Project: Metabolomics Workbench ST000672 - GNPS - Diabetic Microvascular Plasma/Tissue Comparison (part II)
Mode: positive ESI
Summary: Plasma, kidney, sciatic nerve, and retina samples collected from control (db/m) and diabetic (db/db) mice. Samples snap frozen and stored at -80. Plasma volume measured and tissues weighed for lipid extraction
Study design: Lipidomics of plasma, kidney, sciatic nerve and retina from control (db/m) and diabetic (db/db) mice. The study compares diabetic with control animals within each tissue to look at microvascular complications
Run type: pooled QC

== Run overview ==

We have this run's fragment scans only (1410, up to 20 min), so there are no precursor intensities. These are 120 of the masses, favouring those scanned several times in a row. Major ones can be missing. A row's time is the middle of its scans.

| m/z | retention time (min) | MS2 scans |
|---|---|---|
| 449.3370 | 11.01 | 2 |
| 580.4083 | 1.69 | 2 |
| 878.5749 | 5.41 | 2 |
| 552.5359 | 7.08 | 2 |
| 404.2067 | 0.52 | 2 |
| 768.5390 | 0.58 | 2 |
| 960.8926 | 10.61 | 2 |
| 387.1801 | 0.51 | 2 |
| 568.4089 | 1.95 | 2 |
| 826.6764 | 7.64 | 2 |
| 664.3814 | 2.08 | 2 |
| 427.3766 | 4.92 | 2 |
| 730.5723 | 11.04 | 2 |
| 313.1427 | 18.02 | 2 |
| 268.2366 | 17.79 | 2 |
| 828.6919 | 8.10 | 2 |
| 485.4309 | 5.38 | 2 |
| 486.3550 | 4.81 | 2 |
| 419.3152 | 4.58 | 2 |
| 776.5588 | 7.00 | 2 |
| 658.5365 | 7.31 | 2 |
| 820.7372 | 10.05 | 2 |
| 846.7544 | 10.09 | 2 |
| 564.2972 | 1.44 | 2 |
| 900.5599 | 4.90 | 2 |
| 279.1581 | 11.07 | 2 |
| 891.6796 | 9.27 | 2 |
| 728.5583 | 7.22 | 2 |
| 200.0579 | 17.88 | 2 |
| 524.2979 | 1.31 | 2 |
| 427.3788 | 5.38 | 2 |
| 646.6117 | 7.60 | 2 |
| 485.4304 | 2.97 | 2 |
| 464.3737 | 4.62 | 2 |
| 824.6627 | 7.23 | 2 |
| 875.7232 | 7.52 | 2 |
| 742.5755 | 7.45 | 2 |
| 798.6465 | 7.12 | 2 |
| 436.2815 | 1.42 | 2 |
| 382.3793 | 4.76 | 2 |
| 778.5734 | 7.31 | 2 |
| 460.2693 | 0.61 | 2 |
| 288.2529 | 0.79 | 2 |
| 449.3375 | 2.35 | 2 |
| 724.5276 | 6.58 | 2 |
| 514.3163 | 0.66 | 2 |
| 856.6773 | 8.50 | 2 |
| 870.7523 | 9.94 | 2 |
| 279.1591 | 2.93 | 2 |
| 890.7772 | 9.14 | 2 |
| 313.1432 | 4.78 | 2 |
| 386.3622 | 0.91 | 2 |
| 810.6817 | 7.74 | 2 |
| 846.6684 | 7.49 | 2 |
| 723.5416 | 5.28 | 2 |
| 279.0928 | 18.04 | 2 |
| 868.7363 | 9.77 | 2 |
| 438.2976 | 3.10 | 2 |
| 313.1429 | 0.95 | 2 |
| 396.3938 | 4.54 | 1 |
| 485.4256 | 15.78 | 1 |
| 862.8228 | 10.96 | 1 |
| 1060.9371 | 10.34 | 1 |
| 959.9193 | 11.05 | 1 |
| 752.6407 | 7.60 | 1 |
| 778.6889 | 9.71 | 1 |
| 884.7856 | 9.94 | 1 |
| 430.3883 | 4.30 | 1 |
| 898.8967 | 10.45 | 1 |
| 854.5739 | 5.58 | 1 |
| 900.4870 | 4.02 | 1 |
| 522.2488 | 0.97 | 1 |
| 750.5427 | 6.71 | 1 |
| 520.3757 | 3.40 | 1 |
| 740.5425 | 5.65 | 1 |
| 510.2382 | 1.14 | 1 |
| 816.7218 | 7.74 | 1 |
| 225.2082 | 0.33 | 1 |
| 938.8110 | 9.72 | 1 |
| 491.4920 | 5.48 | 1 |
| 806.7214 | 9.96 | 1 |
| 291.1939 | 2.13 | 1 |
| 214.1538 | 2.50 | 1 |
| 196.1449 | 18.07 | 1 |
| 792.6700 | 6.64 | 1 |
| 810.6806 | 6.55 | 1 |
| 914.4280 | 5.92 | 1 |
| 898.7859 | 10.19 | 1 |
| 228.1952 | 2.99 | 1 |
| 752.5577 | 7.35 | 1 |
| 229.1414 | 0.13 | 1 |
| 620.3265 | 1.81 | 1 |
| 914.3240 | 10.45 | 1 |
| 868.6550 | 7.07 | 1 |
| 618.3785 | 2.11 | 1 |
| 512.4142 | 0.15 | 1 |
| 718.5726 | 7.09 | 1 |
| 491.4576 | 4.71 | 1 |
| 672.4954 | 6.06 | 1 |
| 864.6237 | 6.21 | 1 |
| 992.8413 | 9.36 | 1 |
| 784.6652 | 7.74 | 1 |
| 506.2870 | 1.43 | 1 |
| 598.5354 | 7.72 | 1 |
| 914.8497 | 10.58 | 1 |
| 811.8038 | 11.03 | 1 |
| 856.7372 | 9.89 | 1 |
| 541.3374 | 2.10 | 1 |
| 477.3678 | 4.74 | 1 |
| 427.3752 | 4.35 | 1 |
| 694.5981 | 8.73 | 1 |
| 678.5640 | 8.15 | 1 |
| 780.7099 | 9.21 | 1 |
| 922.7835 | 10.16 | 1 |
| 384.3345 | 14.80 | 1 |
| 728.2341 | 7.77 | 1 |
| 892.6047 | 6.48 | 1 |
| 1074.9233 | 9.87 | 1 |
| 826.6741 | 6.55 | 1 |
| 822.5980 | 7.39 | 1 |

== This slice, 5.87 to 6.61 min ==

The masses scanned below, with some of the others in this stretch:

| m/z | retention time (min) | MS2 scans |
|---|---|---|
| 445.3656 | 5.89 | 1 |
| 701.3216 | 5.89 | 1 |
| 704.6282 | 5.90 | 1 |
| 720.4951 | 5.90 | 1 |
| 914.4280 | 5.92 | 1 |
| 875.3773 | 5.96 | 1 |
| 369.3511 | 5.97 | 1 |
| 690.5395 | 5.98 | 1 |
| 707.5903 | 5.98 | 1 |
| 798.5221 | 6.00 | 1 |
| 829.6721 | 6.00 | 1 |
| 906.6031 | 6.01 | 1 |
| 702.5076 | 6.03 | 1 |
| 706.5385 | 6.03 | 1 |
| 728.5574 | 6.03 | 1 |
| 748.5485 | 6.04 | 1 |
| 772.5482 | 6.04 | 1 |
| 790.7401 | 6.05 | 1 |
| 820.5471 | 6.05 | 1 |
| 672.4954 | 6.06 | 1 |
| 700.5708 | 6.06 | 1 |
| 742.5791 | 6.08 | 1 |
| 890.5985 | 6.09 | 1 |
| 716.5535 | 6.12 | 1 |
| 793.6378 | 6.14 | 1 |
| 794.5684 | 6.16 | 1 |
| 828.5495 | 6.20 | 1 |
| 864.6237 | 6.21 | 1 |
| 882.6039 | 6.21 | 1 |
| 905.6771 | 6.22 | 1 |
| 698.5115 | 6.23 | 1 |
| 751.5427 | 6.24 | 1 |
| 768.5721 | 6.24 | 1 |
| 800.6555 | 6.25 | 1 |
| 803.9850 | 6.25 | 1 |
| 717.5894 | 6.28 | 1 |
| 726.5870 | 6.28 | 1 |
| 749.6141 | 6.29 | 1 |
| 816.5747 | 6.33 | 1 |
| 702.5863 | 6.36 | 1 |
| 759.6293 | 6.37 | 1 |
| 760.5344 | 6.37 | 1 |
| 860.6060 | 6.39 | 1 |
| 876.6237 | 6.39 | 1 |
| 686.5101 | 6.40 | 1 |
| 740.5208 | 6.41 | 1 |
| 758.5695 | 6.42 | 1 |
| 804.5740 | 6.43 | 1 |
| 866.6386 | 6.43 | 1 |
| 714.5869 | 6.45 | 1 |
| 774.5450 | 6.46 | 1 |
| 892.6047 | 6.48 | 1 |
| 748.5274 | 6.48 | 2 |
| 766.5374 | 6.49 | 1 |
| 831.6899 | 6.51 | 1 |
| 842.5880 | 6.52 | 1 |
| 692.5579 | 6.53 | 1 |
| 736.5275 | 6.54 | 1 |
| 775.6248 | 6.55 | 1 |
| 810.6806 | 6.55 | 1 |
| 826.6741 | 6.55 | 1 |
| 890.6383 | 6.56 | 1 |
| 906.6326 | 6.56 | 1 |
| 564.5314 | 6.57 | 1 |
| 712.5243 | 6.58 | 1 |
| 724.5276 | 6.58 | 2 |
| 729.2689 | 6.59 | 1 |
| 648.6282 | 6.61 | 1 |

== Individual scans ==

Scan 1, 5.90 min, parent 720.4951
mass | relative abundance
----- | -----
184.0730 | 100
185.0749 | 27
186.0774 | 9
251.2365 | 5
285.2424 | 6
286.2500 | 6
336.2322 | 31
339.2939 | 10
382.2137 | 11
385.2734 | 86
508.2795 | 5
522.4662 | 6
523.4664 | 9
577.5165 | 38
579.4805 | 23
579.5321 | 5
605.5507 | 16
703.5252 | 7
Ion formula C41H71NO7P+; adduct and structure open. Estimated probability 0.91.
Annotated peaks: 579.4805 C39H63O3+; 577.5165 C37H69O4+; 508.2795 C27H43NO6P+; 382.2137 C20H33NO4P+; 285.2424 C17H33O3+; 251.2365 C17H31O+; 184.0730 C5H15NO4P+

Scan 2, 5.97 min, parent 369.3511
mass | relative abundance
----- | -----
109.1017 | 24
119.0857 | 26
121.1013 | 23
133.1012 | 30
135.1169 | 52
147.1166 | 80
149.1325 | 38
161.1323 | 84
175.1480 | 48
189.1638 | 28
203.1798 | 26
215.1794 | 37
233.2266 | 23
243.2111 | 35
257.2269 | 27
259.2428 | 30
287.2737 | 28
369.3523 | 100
Ion formula C27H45+; adduct and structure open. Estimated probability 1.00. Likely class: Steroids and steroid derivatives.
Annotated peaks: 369.3523 C27H45+ precursor; 287.2737 C21H35+ loss of C6H10; 259.2428 C19H31+; 257.2269 C19H29+; 243.2111 C18H27+; 233.2266 C17H29+; 215.1794 C16H23+; 203.1798 C15H23+; 189.1638 C14H21+; 175.1480 C13H19+; 161.1323 C12H17+; 149.1325 C11H17+; 147.1166 C11H15+; 135.1169 C10H15+; 133.1012 C10H13+; 121.1013 C9H13+; 119.0857 C9H11+; 109.1017 C8H13+

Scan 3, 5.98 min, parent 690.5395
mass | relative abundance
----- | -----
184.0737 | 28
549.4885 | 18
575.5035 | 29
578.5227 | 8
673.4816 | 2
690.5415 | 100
Lipid: PC O-30:1 (C38H76NO7P, [M+H]+). Only the total of carbons and double bonds is known.
Annotated peaks: 690.5415 C38H77NO7P+ precursor; 575.5035 C37H67O4+; 549.4885 C35H65O4+; 184.0737 C5H15NO4P+

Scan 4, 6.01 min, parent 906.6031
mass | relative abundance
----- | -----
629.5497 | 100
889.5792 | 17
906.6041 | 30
Lipid: PI 38:3 (C47H85O13P, [M+NH4]+).
Annotated peaks: 906.6041 C47H89NO13P+ precursor; 889.5792 C47H86O13P+ loss of NH3; 629.5497 C41H73O4+

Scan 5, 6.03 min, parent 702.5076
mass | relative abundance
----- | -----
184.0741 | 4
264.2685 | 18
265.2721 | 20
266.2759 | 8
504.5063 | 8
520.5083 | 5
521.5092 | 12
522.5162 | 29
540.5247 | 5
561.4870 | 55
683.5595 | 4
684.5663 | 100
phosphatidylethanolamine; PE 33:2; C38H72NO8P; [M+H]+. Only the total of carbons and double bonds is known.
Annotated peaks: 561.4870 C36H65O4+; 520.5083 C34H66NO2+; 264.2685 C18H34N+

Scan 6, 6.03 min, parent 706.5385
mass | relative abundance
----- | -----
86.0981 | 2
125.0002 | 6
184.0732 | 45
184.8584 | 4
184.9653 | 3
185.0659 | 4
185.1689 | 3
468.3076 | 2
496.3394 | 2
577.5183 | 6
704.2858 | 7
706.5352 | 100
[M+H]+ of PC 30:0, C38H76NO8P (rule-based lipid annotation). Only the total of carbons and double bonds is known.
Annotated peaks: 706.5352 C38H77NO8P+ precursor; 577.5183 C37H69O4+; 496.3394 C24H51NO7P+; 468.3076 C22H47NO7P+; 184.0732 C5H15NO4P+; 125.0002 C2H6O4P+

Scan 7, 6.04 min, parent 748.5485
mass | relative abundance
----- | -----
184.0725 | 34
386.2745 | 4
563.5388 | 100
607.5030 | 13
Ion C40H79NO9P+, likely [M+H]+ of C40H78NO9P; structure open. Estimated probability 0.98. Likely class: Glycerophospholipids.
Annotated peaks: 563.5388 C37H71O3+; 184.0725 C5H15NO4P+

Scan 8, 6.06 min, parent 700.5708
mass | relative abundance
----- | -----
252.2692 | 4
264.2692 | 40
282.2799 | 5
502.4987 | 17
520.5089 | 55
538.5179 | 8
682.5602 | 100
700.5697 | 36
hexosylceramide; HexCer 18:1;O2/16:0; C40H77NO8; [M+H]+.
Annotated peaks: 700.5697 C40H78NO8+ precursor; 682.5602 C40H76NO7+ loss of H2O; 538.5179 C34H68NO3+; 520.5089 C34H66NO2+; 502.4987 C34H64NO+; 282.2799 C18H36NO+; 264.2692 C18H34N+; 252.2692 C17H34N+

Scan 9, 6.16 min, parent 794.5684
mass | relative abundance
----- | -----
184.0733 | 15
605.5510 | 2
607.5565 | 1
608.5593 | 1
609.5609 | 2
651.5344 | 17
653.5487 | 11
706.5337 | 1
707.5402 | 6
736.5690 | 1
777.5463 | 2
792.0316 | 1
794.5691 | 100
Ion formula C45H81NO8P+; adduct and structure open. Estimated probability 0.95. Likely class: Glycerophospholipids.
Annotated peaks: 794.5691 C45H81NO8P+ precursor; 777.5463 C45H78O8P+ loss of NH3; 707.5402 C42H76O6P+ loss of C3H5NO2; 609.5609 C42H73O2+; 608.5593 C38H74NO4+; 605.5510 C39H73O4+; 184.0733 C5H15NO4P+

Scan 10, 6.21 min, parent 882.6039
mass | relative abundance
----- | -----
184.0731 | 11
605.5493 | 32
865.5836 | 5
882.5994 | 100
Precursor ion composition C45H89NO13P+; no structure assigned.
Annotated peaks: 882.5994 C45H89NO13P+ precursor; 865.5836 C45H86O13P+ loss of NH3; 605.5493 C39H73O4+; 184.0731 C5H15NO4P+

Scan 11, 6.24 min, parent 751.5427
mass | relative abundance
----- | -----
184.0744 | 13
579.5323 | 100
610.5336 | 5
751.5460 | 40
Best ion formula, uncertain: C40H80O10P+.
Annotated peaks: 751.5460 C40H80O10P+ precursor; 579.5323 C37H71O4+

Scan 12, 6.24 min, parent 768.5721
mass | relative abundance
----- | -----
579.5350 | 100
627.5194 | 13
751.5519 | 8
[M+NH4]+ of PG 34:0, C40H79O10P (rule-based lipid annotation).
Annotated peaks: 751.5519 C40H80O10P+ loss of NH3; 627.5194 C37H71O7+; 579.5350 C37H71O4+

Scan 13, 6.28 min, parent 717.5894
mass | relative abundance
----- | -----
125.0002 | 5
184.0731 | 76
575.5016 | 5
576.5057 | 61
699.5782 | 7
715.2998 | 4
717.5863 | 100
sphingomyelin; SM 35:1;O2; C40H81N2O6P; [M+H]+. Only the total of carbons and double bonds is known.
Annotated peaks: 717.5863 C40H82N2O6P+ precursor; 699.5782 C40H80N2O5P+ loss of H2O; 184.0731 C5H15NO4P+; 125.0002 C2H6O4P+

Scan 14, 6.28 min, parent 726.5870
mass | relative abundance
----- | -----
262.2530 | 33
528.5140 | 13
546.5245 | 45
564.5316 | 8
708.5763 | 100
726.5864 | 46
Ion C42H80NO8+, likely [M+H]+ of C42H79NO8; structure open. Estimated probability 0.99. Likely class: Sphingolipids.
Annotated peaks: 726.5864 C42H80NO8+ precursor; 708.5763 C42H78NO7+ loss of H2O; 564.5316 C36H70NO3+; 546.5245 C36H68NO2+; 528.5140 C36H66NO+; 262.2530 C18H32N+

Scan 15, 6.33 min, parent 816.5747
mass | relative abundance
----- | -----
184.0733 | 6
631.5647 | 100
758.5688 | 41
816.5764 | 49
Level 3: PS 38:2 | C44H82NO10P | [M+H]+.
Annotated peaks: 816.5764 C44H83NO10P+ precursor; 758.5688 C42H81NO8P+ loss of C2H2O2; 631.5647 C41H75O4+

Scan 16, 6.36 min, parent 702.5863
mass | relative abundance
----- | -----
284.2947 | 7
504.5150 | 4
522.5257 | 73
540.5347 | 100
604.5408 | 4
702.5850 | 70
Level 3: C40H79NO8 | [M+H]+ | HexCer 34:0;O2 or isomer. Sum composition; the individual chains are not resolved. (hexosylceramide).
Annotated peaks: 702.5850 C40H80NO8+ precursor; 540.5347 C34H70NO3+; 522.5257 C34H68NO2+; 504.5150 C34H66NO+; 284.2947 C18H38NO+

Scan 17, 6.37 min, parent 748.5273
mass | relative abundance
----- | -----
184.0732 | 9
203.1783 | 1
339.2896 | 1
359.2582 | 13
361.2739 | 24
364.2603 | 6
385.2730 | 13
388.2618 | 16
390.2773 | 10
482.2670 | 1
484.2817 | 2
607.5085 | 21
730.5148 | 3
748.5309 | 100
Ion formula C43H75NO7P+; adduct and structure open. Estimated probability 0.99.
Annotated peaks: 748.5309 C43H75NO7P+ precursor; 730.5148 C43H73NO6P+ loss of H2O; 607.5085 C41H67O3+; 484.2817 C25H43NO6P+; 482.2670 C25H41NO6P+; 364.2603 C18H39NO4P+; 361.2739 C23H37O3+; 359.2582 C23H35O3+; 339.2896 C21H39O3+; 203.1783 C15H23+; 184.0732 C5H15NO4P+

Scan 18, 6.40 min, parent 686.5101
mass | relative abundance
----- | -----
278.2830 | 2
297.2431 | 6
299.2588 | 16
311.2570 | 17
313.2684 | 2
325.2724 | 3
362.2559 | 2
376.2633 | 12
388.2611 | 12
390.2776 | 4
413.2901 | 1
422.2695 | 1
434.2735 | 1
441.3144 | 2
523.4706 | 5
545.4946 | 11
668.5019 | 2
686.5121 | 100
Ion C38H73NO7P+, likely [M+H]+ of C38H72NO7P; structure open. Estimated probability 0.96. Likely class: Glycerophospholipids.
Annotated peaks: 686.5121 C38H73NO7P+ precursor; 668.5019 C38H71NO6P+ loss of H2O; 545.4946 C36H65O3+; 523.4706 C33H63O4+; 441.3144 C25H46O4P+; 422.2695 C20H41NO6P+; 390.2776 C20H41NO4P+; 388.2611 C20H39NO4P+; 325.2724 C20H37O3+; 311.2570 C19H35O3+; 299.2588 C18H35O3+; 297.2431 C18H33O3+; 278.2830 C19H36N+

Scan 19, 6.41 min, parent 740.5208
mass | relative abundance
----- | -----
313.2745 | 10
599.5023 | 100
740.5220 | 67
Ion formula C41H75NO8P+; adduct and structure open. Estimated probability 1.00. Likely class: Glycerophospholipids.
Annotated peaks: 740.5220 C41H75NO8P+ precursor; 599.5023 C39H67O4+; 313.2745 C19H37O3+

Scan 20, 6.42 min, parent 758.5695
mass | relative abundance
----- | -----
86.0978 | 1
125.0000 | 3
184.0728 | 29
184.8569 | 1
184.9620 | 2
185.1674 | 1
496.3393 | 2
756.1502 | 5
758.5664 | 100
phosphatidylcholine; PC 34:2; C42H80NO8P; [M+H]+. Sum composition; the individual chains are not resolved.
Annotated peaks: 758.5664 C42H81NO8P+ precursor; 496.3393 C24H51NO7P+; 184.0728 C5H15NO4P+; 125.0000 C2H6O4P+

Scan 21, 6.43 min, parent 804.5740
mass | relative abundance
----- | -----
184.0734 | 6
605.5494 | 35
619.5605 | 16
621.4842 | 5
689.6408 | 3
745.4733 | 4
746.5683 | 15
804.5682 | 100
PS 37:1, C43H82NO10P, [M+H]+; phosphatidylserine by its class-specific fragments.
Annotated peaks: 804.5682 C43H83NO10P+ precursor; 746.5683 C41H81NO8P+ loss of C2H2O2; 605.5494 C39H73O4+

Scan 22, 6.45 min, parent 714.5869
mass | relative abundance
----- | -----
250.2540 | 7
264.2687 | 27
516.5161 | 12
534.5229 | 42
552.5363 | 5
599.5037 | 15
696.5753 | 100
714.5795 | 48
Ion C41H80NO8+, likely [M+H]+ of C41H79NO8; structure open. Estimated probability 0.99. Likely class: Sphingolipids.
Annotated peaks: 696.5753 C41H78NO7+ loss of H2O; 599.5037 C39H67O4+; 552.5363 C35H70NO3+; 534.5229 C35H68NO2+; 516.5161 C35H66NO+; 264.2687 C18H34N+; 250.2540 C17H32N+

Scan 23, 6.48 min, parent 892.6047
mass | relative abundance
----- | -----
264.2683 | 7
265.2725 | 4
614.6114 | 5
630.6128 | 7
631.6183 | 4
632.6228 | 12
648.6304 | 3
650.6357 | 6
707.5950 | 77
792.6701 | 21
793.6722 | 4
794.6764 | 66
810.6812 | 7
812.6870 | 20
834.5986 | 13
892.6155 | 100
Level 3: PS 44:6 | C50H86NO10P | [M+H]+. Sum composition; the individual chains are not resolved.
Annotated peaks: 892.6155 C50H87NO10P+ precursor; 834.5986 C48H85NO8P+ loss of C2H2O2; 648.6304 C42H82NO3+; 614.6114 C38H80NO4+; 264.2683 C18H34N+

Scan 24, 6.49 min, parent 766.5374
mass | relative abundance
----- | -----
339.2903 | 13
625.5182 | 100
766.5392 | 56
phosphatidylethanolamine; PE 38:5; C43H76NO8P; [M+H]+.
Annotated peaks: 766.5392 C43H77NO8P+ precursor; 339.2903 C21H39O3+

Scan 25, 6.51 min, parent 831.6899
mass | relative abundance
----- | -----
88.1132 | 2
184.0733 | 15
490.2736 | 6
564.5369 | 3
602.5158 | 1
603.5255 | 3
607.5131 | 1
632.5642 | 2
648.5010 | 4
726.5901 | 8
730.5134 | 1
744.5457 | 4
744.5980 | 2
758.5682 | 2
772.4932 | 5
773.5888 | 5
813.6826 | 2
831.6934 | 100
Losses from the precursor: H2O to 813.6826. By mass alone: 88.1132 C5H14N+. No confident formula. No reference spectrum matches.

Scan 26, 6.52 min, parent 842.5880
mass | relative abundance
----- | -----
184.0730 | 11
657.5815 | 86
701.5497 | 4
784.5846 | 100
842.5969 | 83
[M+H]+ of PS 40:3, C46H84NO10P. Estimated probability 1.00.
Annotated peaks: 842.5969 C46H85NO10P+ precursor; 784.5846 C44H83NO8P+ loss of C2H2O2; 701.5497 C40H78O7P+; 657.5815 C43H77O4+; 184.0730 C5H15NO4P+

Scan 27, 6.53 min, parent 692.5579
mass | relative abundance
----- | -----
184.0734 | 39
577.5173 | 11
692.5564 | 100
Lipid: PC O-30:0 (C38H78NO7P, [M+H]+).
Annotated peaks: 692.5564 C38H79NO7P+ precursor; 577.5173 C37H69O4+; 184.0734 C5H15NO4P+

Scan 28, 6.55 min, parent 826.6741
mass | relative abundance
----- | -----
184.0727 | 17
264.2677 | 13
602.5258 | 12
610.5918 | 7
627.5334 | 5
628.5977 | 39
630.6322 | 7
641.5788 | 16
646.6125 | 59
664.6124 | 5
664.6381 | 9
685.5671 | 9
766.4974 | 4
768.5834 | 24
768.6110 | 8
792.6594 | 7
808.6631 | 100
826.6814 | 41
Ion C48H92NO9+, likely [M+H]+ of C48H91NO9; structure open. Estimated probability 0.92.
Annotated peaks: 826.6814 C48H92NO9+ precursor; 808.6631 C48H90NO8+ loss of H2O; 664.6381 C46H82NO+; 646.6125 C42H80NO3+; 602.5258 C39H70O4+•; 264.2677 C18H34N+

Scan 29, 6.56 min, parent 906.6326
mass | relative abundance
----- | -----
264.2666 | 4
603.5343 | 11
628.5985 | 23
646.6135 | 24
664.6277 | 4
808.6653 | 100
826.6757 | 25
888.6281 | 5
Ion C48H92NO12S+, likely [M+H]+ of C48H91NO12S; structure open. Estimated probability 0.97. Likely class: Sphingolipids.
Annotated peaks: 888.6281 C48H90NO11S+ loss of H2O; 826.6757 C48H92NO9+ loss of SO3; 808.6653 C48H90NO8+ loss of H2O4S; 664.6277 C42H82NO4+; 646.6135 C42H80NO3+

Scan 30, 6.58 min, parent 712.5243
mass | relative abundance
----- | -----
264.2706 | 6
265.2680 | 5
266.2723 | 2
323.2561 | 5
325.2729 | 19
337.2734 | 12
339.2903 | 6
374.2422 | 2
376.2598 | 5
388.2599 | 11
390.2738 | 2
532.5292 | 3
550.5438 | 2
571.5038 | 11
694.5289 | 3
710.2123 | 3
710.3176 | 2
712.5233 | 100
Ion C40H75NO7P+, likely [M+H]+ of C40H74NO7P; structure open. Estimated probability 0.93. Likely class: Glycerophospholipids.
Annotated peaks: 712.5233 C40H75NO7P+ precursor; 388.2599 C20H39NO4P+; 376.2598 C19H39NO4P+; 339.2903 C21H39O3+; 337.2734 C21H37O3+; 325.2729 C20H37O3+; 323.2561 C20H35O3+

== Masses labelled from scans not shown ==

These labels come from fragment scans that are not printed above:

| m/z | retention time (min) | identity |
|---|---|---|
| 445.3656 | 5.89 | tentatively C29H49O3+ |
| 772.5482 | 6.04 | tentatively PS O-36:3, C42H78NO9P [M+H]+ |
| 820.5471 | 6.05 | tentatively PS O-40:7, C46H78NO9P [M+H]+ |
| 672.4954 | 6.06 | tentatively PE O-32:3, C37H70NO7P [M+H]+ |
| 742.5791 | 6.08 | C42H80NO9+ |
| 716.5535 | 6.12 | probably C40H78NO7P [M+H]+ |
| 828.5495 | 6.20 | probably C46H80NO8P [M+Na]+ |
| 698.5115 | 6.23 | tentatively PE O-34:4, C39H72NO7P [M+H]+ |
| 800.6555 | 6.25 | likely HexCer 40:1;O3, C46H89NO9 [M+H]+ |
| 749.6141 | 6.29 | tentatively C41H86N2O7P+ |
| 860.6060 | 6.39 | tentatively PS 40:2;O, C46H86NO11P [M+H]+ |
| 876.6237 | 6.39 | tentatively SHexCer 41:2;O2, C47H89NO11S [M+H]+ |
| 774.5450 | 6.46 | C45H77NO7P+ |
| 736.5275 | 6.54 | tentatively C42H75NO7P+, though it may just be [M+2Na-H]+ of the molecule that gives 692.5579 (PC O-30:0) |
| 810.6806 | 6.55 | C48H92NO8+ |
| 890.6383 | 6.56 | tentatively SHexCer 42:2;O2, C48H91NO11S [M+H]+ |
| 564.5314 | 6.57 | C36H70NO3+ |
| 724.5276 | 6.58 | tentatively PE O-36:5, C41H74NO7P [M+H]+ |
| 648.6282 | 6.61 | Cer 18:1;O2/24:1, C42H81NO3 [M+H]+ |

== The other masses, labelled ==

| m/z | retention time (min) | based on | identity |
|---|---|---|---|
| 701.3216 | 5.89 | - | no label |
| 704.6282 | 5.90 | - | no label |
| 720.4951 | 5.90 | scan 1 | C41H71NO7P+ |
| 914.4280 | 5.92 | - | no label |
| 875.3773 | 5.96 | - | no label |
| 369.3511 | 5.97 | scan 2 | C27H45+ |
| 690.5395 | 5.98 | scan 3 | PC O-30:1, C38H76NO7P [M+H]+ |
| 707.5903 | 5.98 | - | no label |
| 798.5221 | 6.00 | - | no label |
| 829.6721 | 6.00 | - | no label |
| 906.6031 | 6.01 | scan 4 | PI 38:3, C47H85O13P [M+NH4]+ |
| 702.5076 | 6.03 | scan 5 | PE 33:2, C38H72NO8P [M+H]+ |
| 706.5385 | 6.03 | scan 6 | PC 30:0, C38H76NO8P [M+H]+ |
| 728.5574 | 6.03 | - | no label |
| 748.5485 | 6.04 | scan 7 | probably C40H78NO9P [M+H]+ |
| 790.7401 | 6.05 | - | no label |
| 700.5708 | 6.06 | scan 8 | HexCer 18:1;O2/16:0, C40H77NO8 [M+H]+ |
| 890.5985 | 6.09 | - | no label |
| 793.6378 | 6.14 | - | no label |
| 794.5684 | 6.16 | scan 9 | C45H81NO8P+ |
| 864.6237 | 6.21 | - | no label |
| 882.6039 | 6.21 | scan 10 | C45H89NO13P+ |
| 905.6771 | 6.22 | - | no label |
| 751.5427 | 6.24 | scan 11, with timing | probably [M+H]+ of the molecule that gives 768.5721 (PG 34:0 or its isomer BMP) |
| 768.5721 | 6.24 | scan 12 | PG 34:0 or its isomer BMP, C40H79O10P [M+NH4]+ |
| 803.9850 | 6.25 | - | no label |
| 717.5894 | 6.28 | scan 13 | SM 35:1;O2, C40H81N2O6P [M+H]+ |
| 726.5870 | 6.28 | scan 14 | probably C42H79NO8 [M+H]+ |
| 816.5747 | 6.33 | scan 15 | PS 38:2, C44H82NO10P [M+H]+ |
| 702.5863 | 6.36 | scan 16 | tentatively HexCer 34:0;O2 or an isomer, C40H79NO8 [M+H]+ |
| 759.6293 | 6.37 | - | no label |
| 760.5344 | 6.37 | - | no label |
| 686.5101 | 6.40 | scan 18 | probably C38H72NO7P [M+H]+ |
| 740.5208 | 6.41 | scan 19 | C41H75NO8P+ |
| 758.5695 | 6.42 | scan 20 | PC 34:2, C42H80NO8P [M+H]+ |
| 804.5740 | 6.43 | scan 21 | PS 37:1, C43H82NO10P [M+H]+ |
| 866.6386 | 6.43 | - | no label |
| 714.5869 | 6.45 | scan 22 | probably C41H79NO8 [M+H]+ |
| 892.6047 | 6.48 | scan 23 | PS 44:6, C50H86NO10P [M+H]+ |
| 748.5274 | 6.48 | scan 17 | C43H75NO7P+ |
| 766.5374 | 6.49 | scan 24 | PE 38:5, C43H76NO8P [M+H]+ |
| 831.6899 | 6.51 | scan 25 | no label |
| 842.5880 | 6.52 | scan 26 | PS 40:3, C46H84NO10P [M+H]+ |
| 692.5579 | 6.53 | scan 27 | PC O-30:0, C38H78NO7P [M+H]+ |
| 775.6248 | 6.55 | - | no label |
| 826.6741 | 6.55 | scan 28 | probably C48H91NO9 [M+H]+ |
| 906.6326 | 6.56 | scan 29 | probably C48H91NO12S [M+H]+ |
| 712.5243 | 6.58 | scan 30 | probably C40H74NO7P [M+H]+ |
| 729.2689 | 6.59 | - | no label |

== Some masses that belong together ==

- At 6.24 min, 2 masses probably come from one molecule, PG 34:0 or its isomer BMP (C40H79O10P): 768.5721 [M+NH4]+ and 751.5427 [M+H]+.